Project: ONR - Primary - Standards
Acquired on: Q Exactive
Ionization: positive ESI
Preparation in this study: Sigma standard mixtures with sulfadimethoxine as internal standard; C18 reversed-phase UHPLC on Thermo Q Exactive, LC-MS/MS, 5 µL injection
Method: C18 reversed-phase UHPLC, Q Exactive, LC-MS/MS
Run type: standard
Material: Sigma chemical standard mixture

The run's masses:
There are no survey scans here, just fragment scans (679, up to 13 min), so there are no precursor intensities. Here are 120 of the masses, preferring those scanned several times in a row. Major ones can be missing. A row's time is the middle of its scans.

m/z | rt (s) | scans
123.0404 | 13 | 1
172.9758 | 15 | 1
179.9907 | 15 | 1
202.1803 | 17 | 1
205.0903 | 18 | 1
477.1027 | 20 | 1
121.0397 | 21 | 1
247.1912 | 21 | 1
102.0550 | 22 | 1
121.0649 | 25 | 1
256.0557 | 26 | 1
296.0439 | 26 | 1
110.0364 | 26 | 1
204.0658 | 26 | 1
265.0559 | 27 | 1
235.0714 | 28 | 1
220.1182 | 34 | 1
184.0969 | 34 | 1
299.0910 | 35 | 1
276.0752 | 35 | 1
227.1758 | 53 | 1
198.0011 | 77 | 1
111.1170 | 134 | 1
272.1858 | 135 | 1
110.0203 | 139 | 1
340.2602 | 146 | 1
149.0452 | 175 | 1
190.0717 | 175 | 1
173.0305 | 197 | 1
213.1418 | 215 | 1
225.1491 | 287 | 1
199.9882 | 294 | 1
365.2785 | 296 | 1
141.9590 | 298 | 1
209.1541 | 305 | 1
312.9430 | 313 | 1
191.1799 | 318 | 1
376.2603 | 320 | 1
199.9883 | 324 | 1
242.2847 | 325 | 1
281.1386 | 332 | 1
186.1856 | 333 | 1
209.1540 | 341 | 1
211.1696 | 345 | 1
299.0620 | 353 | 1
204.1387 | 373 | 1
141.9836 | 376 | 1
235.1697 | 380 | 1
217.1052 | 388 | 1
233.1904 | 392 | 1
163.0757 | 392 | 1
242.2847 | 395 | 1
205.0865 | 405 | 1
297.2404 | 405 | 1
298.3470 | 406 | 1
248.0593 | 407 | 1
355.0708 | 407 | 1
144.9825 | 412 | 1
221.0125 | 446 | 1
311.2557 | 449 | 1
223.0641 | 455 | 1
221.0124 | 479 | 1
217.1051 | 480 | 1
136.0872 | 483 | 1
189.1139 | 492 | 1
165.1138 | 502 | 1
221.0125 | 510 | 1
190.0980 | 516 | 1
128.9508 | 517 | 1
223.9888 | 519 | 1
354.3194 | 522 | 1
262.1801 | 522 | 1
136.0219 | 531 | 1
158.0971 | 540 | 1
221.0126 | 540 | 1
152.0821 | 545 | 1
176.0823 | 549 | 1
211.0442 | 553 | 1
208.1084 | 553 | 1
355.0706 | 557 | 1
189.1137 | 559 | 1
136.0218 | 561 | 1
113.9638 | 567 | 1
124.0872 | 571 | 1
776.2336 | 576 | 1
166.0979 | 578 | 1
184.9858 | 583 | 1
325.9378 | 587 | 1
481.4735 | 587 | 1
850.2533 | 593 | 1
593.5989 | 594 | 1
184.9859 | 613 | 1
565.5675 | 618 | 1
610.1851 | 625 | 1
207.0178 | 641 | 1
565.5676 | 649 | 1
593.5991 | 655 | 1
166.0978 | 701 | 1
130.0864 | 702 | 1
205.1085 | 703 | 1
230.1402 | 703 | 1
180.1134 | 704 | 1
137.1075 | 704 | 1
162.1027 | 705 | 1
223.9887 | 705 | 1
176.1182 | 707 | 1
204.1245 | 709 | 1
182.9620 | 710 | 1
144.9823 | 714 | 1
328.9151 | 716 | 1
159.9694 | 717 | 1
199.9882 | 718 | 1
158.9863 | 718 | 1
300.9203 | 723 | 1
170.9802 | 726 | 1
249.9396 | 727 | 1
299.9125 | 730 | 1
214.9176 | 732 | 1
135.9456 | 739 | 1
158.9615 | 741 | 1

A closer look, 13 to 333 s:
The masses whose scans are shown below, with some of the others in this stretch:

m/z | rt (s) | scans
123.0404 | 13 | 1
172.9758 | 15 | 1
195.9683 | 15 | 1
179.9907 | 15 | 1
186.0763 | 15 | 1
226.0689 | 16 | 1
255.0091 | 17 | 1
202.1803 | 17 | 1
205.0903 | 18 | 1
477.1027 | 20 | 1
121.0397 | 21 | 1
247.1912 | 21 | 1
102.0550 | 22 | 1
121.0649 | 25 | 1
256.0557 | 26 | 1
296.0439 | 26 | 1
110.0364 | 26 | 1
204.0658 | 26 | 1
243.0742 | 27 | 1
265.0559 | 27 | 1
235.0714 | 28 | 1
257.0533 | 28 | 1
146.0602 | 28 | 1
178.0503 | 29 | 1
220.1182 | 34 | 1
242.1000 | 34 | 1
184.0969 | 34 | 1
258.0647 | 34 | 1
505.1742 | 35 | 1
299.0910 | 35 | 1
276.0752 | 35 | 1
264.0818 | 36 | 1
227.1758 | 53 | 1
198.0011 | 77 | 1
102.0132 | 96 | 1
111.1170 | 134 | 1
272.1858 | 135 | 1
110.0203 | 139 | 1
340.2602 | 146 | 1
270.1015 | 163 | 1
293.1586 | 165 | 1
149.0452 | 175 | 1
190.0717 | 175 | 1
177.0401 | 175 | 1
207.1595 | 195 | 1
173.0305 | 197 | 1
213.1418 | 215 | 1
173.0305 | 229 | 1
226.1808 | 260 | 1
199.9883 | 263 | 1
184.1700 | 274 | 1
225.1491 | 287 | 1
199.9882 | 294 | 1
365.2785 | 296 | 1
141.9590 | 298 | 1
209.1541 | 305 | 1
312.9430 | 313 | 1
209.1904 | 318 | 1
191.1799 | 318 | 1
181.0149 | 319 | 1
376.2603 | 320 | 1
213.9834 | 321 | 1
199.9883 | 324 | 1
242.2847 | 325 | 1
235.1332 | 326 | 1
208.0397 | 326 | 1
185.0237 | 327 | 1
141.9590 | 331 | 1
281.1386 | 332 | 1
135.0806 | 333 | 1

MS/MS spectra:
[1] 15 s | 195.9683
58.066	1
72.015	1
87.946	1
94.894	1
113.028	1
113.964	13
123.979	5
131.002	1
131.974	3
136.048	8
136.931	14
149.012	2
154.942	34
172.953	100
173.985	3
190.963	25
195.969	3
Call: Reads as inorganic or metal-containing ion. (p = 0.80)

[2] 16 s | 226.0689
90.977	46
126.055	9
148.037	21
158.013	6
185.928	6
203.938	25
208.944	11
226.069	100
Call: The ion is C8H13NNaO5+. Another ion of the same compound would help confirm this.

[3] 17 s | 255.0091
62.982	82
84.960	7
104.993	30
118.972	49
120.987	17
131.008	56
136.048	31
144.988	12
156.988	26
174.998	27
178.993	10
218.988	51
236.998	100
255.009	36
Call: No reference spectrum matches. No formula scored well. Losses from the precursor: H2O to 236.998, 2 H2O to 218.988.

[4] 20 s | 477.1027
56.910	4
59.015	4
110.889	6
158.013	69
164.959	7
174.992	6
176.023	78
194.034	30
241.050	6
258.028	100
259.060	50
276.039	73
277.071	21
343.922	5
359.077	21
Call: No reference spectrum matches. Formula candidates: C16H22N4O11P+ 0.22.

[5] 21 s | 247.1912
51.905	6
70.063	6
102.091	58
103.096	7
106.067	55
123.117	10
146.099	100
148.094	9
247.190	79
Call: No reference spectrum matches. No formula scored well.

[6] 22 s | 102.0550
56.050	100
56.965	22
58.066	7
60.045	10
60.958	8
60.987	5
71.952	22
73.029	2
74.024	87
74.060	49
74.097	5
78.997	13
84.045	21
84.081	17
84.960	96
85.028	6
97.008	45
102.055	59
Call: C4H8NO2+; most likely C4H7NO2 as [M+H]+. No structure assigned. (p = 0.75). Class: Carboxylic acids and derivatives.
Peaks: 56.050 C3H6N+ (loss of CH2O2); 58.066 C3H8N+ (loss of CO2); 60.045 C2H6NO+ (loss of C2H2O); 74.024 C2H4NO2+ (loss of C2H4); 74.060 C3H8NO+ (loss of CO); 84.045 C4H6NO+ (loss of H2O); 85.028 C4H5O2+ (loss of NH3); 102.055 C4H8NO2+ (precursor)
Candidates for C4H9NO3 [M+H-H2O]+, with the chance of each: 0.16 threonine, CC(O)C(N)C(=O)O; 0.84 not listed

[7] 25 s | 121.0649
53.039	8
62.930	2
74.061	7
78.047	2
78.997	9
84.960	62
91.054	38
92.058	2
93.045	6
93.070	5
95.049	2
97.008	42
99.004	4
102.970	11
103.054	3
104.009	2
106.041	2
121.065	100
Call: The ion is C8H9O+.

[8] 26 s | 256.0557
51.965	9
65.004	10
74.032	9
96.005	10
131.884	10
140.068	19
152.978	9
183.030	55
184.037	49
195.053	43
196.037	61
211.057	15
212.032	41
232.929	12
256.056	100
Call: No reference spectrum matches. Formula candidates: C9H10N3O6+ 0.17.

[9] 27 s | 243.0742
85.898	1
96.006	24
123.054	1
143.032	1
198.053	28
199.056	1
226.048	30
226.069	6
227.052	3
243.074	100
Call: Tentatively 5-hydroxy-l-tryptophan, NC(Cc1c[nH]c2ccc(O)cc12)C(=O)O (C11H12N2O3, [M+Na]+). (p = 0.61). Class: Indoles and derivatives.
Peaks: 96.006 C2H3NNaO2+; 198.053 C10H9NNaO2+ (loss of CH3NO); 226.048 C11H9NNaO3+ (loss of NH3); 243.074 C11H12N2NaO3+ (precursor)
Candidates for C11H12N2O3 [M+Na]+, with the chance of each: 0.61 5-hydroxy-l-tryptophan, NC(Cc1c[nH]c2ccc(O)cc12)C(=O)O; 0.39 not listed

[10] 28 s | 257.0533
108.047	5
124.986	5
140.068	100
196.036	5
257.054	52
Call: The ion is C11H10N2NaO4+. Another ion of the same compound would help confirm this. Much of the strong signal is not assigned to this ion.

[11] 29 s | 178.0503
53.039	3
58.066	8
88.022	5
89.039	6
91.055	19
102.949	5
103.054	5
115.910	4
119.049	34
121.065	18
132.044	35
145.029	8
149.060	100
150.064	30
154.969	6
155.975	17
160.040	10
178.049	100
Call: C9H8NO3+; most likely C9H7NO3 as [M+H]+. No structure assigned.

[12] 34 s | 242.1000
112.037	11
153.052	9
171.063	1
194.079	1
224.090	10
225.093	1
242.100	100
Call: Neutral formula C9H17NO5 ([M+Na]+); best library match pantothenic acid, SMILES CC(C)(CO)C(O)C(=O)NCCC(=O)O. (Organooxygen compounds).
Peaks: 112.037 C3H7NNaO2+; 153.052 C6H10NaO3+ (loss of C3H7NO2); 171.063 C6H12NaO4+ (loss of C3H5NO); 194.079 C8H13NNaO3+ (loss of CH4O2); 224.090 C9H15NNaO4+ (loss of H2O); 242.100 C9H17NNaO5+ (precursor)

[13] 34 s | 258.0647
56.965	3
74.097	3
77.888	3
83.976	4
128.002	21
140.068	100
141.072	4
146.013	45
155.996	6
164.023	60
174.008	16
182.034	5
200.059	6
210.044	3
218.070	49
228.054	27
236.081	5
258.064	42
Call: Reads as calcium adduct ion (CaC9H16NO5+). (p = 0.90)

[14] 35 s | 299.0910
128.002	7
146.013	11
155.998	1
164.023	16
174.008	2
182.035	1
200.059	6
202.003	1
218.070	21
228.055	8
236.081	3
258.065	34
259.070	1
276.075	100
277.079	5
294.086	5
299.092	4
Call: Reads as metal adduct ion. (p = 0.68)

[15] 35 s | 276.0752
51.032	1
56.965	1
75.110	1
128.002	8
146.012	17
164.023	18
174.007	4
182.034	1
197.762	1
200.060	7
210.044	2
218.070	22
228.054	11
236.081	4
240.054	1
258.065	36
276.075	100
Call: Reads as metal adduct ion. (p = 0.73)

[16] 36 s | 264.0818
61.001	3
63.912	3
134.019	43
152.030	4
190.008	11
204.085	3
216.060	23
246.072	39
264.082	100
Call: Comes out with scan 12, and the two masses fit one molecule, C9H17NO5, as [M+Na]+ there and [M+2Na-H]+ here. From this scan alone: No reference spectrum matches. Formula candidates: C10H19NO3PS+ 0.08. Losses from the precursor: H2O to 246.072.

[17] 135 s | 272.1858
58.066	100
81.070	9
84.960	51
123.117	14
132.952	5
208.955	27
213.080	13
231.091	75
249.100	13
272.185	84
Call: C14H26NO4+; most likely C14H25NO4 as [M+H]+. No structure assigned.

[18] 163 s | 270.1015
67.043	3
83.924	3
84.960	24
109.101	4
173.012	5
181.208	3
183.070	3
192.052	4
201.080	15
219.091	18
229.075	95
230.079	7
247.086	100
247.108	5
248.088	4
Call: Reads as metal adduct ion. (p = 0.69)

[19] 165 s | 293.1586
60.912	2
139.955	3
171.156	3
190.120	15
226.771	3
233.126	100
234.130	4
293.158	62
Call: Ion formula probably C12H22N4NaO3+. (p = 0.54).
Peaks: 190.120 C10H17NNaO+; 233.126 C11H18N2NaO2+ (loss of CH4N2O); 293.158 C12H22N4NaO3+ (precursor)

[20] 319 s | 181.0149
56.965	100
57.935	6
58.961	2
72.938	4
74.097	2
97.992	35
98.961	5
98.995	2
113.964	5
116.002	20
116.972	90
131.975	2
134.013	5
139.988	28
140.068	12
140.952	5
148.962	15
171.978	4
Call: Reads as inorganic or metal-containing ion. (p = 0.80)

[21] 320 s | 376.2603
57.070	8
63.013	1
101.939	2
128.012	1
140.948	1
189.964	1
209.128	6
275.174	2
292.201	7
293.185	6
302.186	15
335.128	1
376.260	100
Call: [M+H]+ of C21H33N3O3, probably CC(C)(C)C(=O)Nc1cc(NC(=O)C(C)(C)C)cc(NC(=O)C(C)(C)C)c1. (p = 0.74).
Peaks: 57.070 C4H9+ from *C(C)(C)C; 209.128 C11H17N2O2+; 292.201 C16H26N3O2+ from *Nc1cc(NC(=O)C(C)(C)C)cc(NC(=O)C(C)(C)C)c1; 293.185 C16H25N2O3+ (loss of C5H9N); 302.186 C17H24N3O2+ (loss of C4H10O); 376.260 C21H34N3O3+ (precursor)
Candidates for C21H33N3O3 [M+H]+, with the chance of each: 0.74 CC(C)(C)C(=O)Nc1cc(NC(=O)C(C)(C)C)cc(NC(=O)C(C)(C)C)c1; 0.26 not listed

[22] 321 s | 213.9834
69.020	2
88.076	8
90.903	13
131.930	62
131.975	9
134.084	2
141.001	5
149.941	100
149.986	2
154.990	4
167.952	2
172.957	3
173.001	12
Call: Reads as inorganic or metal-containing ion. (p = 0.80)

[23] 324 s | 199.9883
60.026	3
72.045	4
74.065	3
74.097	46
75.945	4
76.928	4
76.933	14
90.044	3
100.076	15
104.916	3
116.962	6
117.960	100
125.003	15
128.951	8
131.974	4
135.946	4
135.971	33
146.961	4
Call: Reads as inorganic or metal-containing ion. (p = 0.80)

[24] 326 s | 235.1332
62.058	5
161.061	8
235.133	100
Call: Ion formula probably C14H19O3+. A better scan would help confirm this. (p = 0.72).
Peaks: 161.061 C10H9O2+ (loss of C4H10O); 235.133 C14H19O3+ (precursor)
Candidates for C14H18O3 [M+H]+, with the chance of each: 0.17 7-(3-methylbutyl)-1,5-benzodioxepin-3-one, CC(C)CCc1ccc2c(c1)OCC(=O)CO2; 0.83 not listed

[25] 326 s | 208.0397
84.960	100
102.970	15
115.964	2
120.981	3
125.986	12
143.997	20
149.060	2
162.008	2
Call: Reads as calcium adduct ion (CaC7H10N3O2+). (p = 0.80)

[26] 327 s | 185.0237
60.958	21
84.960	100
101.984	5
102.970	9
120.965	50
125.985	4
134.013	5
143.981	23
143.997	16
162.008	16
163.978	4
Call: Reads as inorganic or metal-containing ion. (p = 0.80)

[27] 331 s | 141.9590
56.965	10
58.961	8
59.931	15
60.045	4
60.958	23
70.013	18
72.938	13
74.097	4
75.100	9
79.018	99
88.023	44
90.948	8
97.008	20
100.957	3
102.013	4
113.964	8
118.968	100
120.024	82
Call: Reads as inorganic or metal-containing ion. A better scan would help confirm this. (p = 0.78)

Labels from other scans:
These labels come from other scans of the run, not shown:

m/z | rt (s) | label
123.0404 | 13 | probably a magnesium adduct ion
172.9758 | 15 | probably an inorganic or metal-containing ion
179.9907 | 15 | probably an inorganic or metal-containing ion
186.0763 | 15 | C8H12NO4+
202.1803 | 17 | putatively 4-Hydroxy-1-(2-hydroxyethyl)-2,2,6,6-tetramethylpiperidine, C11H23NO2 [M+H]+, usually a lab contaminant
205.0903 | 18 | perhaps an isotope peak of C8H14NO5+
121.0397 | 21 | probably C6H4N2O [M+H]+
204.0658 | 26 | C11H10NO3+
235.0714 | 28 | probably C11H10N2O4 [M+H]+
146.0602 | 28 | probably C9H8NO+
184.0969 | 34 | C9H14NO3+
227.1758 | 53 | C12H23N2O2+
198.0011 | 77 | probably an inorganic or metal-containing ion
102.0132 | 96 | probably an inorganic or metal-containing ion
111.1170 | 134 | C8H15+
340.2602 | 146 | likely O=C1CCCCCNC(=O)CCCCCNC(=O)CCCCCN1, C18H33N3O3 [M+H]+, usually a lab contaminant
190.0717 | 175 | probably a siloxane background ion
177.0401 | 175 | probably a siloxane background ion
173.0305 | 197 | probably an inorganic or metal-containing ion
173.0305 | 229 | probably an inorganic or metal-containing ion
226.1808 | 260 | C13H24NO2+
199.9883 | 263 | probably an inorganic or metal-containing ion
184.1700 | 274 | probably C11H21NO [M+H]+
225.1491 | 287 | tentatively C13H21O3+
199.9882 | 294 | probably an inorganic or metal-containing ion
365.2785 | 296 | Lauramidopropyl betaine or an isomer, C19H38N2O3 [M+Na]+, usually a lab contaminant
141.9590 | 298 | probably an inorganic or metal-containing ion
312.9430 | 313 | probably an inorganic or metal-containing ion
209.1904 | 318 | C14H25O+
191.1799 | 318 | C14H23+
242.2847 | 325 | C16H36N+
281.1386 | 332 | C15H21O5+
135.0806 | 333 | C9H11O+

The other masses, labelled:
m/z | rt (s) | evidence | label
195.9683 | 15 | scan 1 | probably an inorganic or metal-containing ion
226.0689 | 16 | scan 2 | probably C8H13NNaO5+
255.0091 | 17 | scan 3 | unassigned
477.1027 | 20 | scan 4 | unassigned
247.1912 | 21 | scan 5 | unassigned
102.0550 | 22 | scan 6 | probably C4H7NO2 [M+H]+
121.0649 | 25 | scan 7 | probably C8H9O+
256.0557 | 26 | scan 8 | unassigned
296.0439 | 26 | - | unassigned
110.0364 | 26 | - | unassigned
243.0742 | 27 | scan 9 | tentatively 5-hydroxy-l-tryptophan, C11H12N2O3 [M+Na]+
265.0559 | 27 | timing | probably [M+2Na-H]+ of the molecule that gives 243.0742 (tentatively 5-hydroxy-l-tryptophan)
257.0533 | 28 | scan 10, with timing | probably [M+Na]+ of the molecule that gives 235.0714 (C11H10N2O4)
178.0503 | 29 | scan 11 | probably C9H7NO3 [M+H]+
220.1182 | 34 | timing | probably [M+H]+ of the molecule that gives 242.1000 (putatively pantothenic acid)
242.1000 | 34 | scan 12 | putatively pantothenic acid, C9H17NO5 [M+Na]+
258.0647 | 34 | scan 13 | probably a calcium adduct ion
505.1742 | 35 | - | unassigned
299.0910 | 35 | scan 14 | probably a metal adduct ion
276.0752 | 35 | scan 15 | probably a metal adduct ion
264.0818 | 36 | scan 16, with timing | probably [M+2Na-H]+ of the molecule that gives 242.1000 (putatively pantothenic acid)
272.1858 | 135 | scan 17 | probably C14H25NO4 [M+H]+
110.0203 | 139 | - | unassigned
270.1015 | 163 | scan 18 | probably a metal adduct ion
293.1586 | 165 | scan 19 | tentatively C12H22N4NaO3+
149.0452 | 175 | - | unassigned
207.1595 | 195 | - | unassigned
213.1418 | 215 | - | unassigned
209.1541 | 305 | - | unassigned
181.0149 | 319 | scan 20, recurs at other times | probably an inorganic or metal-containing ion (perhaps background, or a peak's tail)
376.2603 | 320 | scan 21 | likely CC(C)(C)C(=O)Nc1cc(NC(=O)C(C)(C)C)cc(NC(=O)C(C)(C)C)c1, C21H33N3O3 [M+H]+, usually a lab contaminant
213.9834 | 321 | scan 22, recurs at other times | probably an inorganic or metal-containing ion (perhaps background, or a peak's tail)
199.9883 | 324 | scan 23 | probably an inorganic or metal-containing ion
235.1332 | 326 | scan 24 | tentatively C14H19O3+
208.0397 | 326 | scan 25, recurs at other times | probably a calcium adduct ion (perhaps background, or a peak's tail)
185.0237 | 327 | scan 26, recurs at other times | probably an inorganic or metal-containing ion (perhaps background, or a peak's tail)
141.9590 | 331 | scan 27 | probably an inorganic or metal-containing ion

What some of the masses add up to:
- At 27 s, 2 masses probably come from one molecule, tentatively 5-hydroxy-l-tryptophan (C11H12N2O3): 243.0742 [M+Na]+ and 265.0559 [M+2Na-H]+.
- At 28 s, 2 masses probably come from one molecule, C11H10N2O4: 235.0714 [M+H]+ and 257.0533 [M+Na]+.
- At 34 s, 3 masses probably come from one molecule, putatively pantothenic acid (C9H17NO5): 242.1000 [M+Na]+, 220.1182 [M+H]+ and 264.0818 [M+2Na-H]+.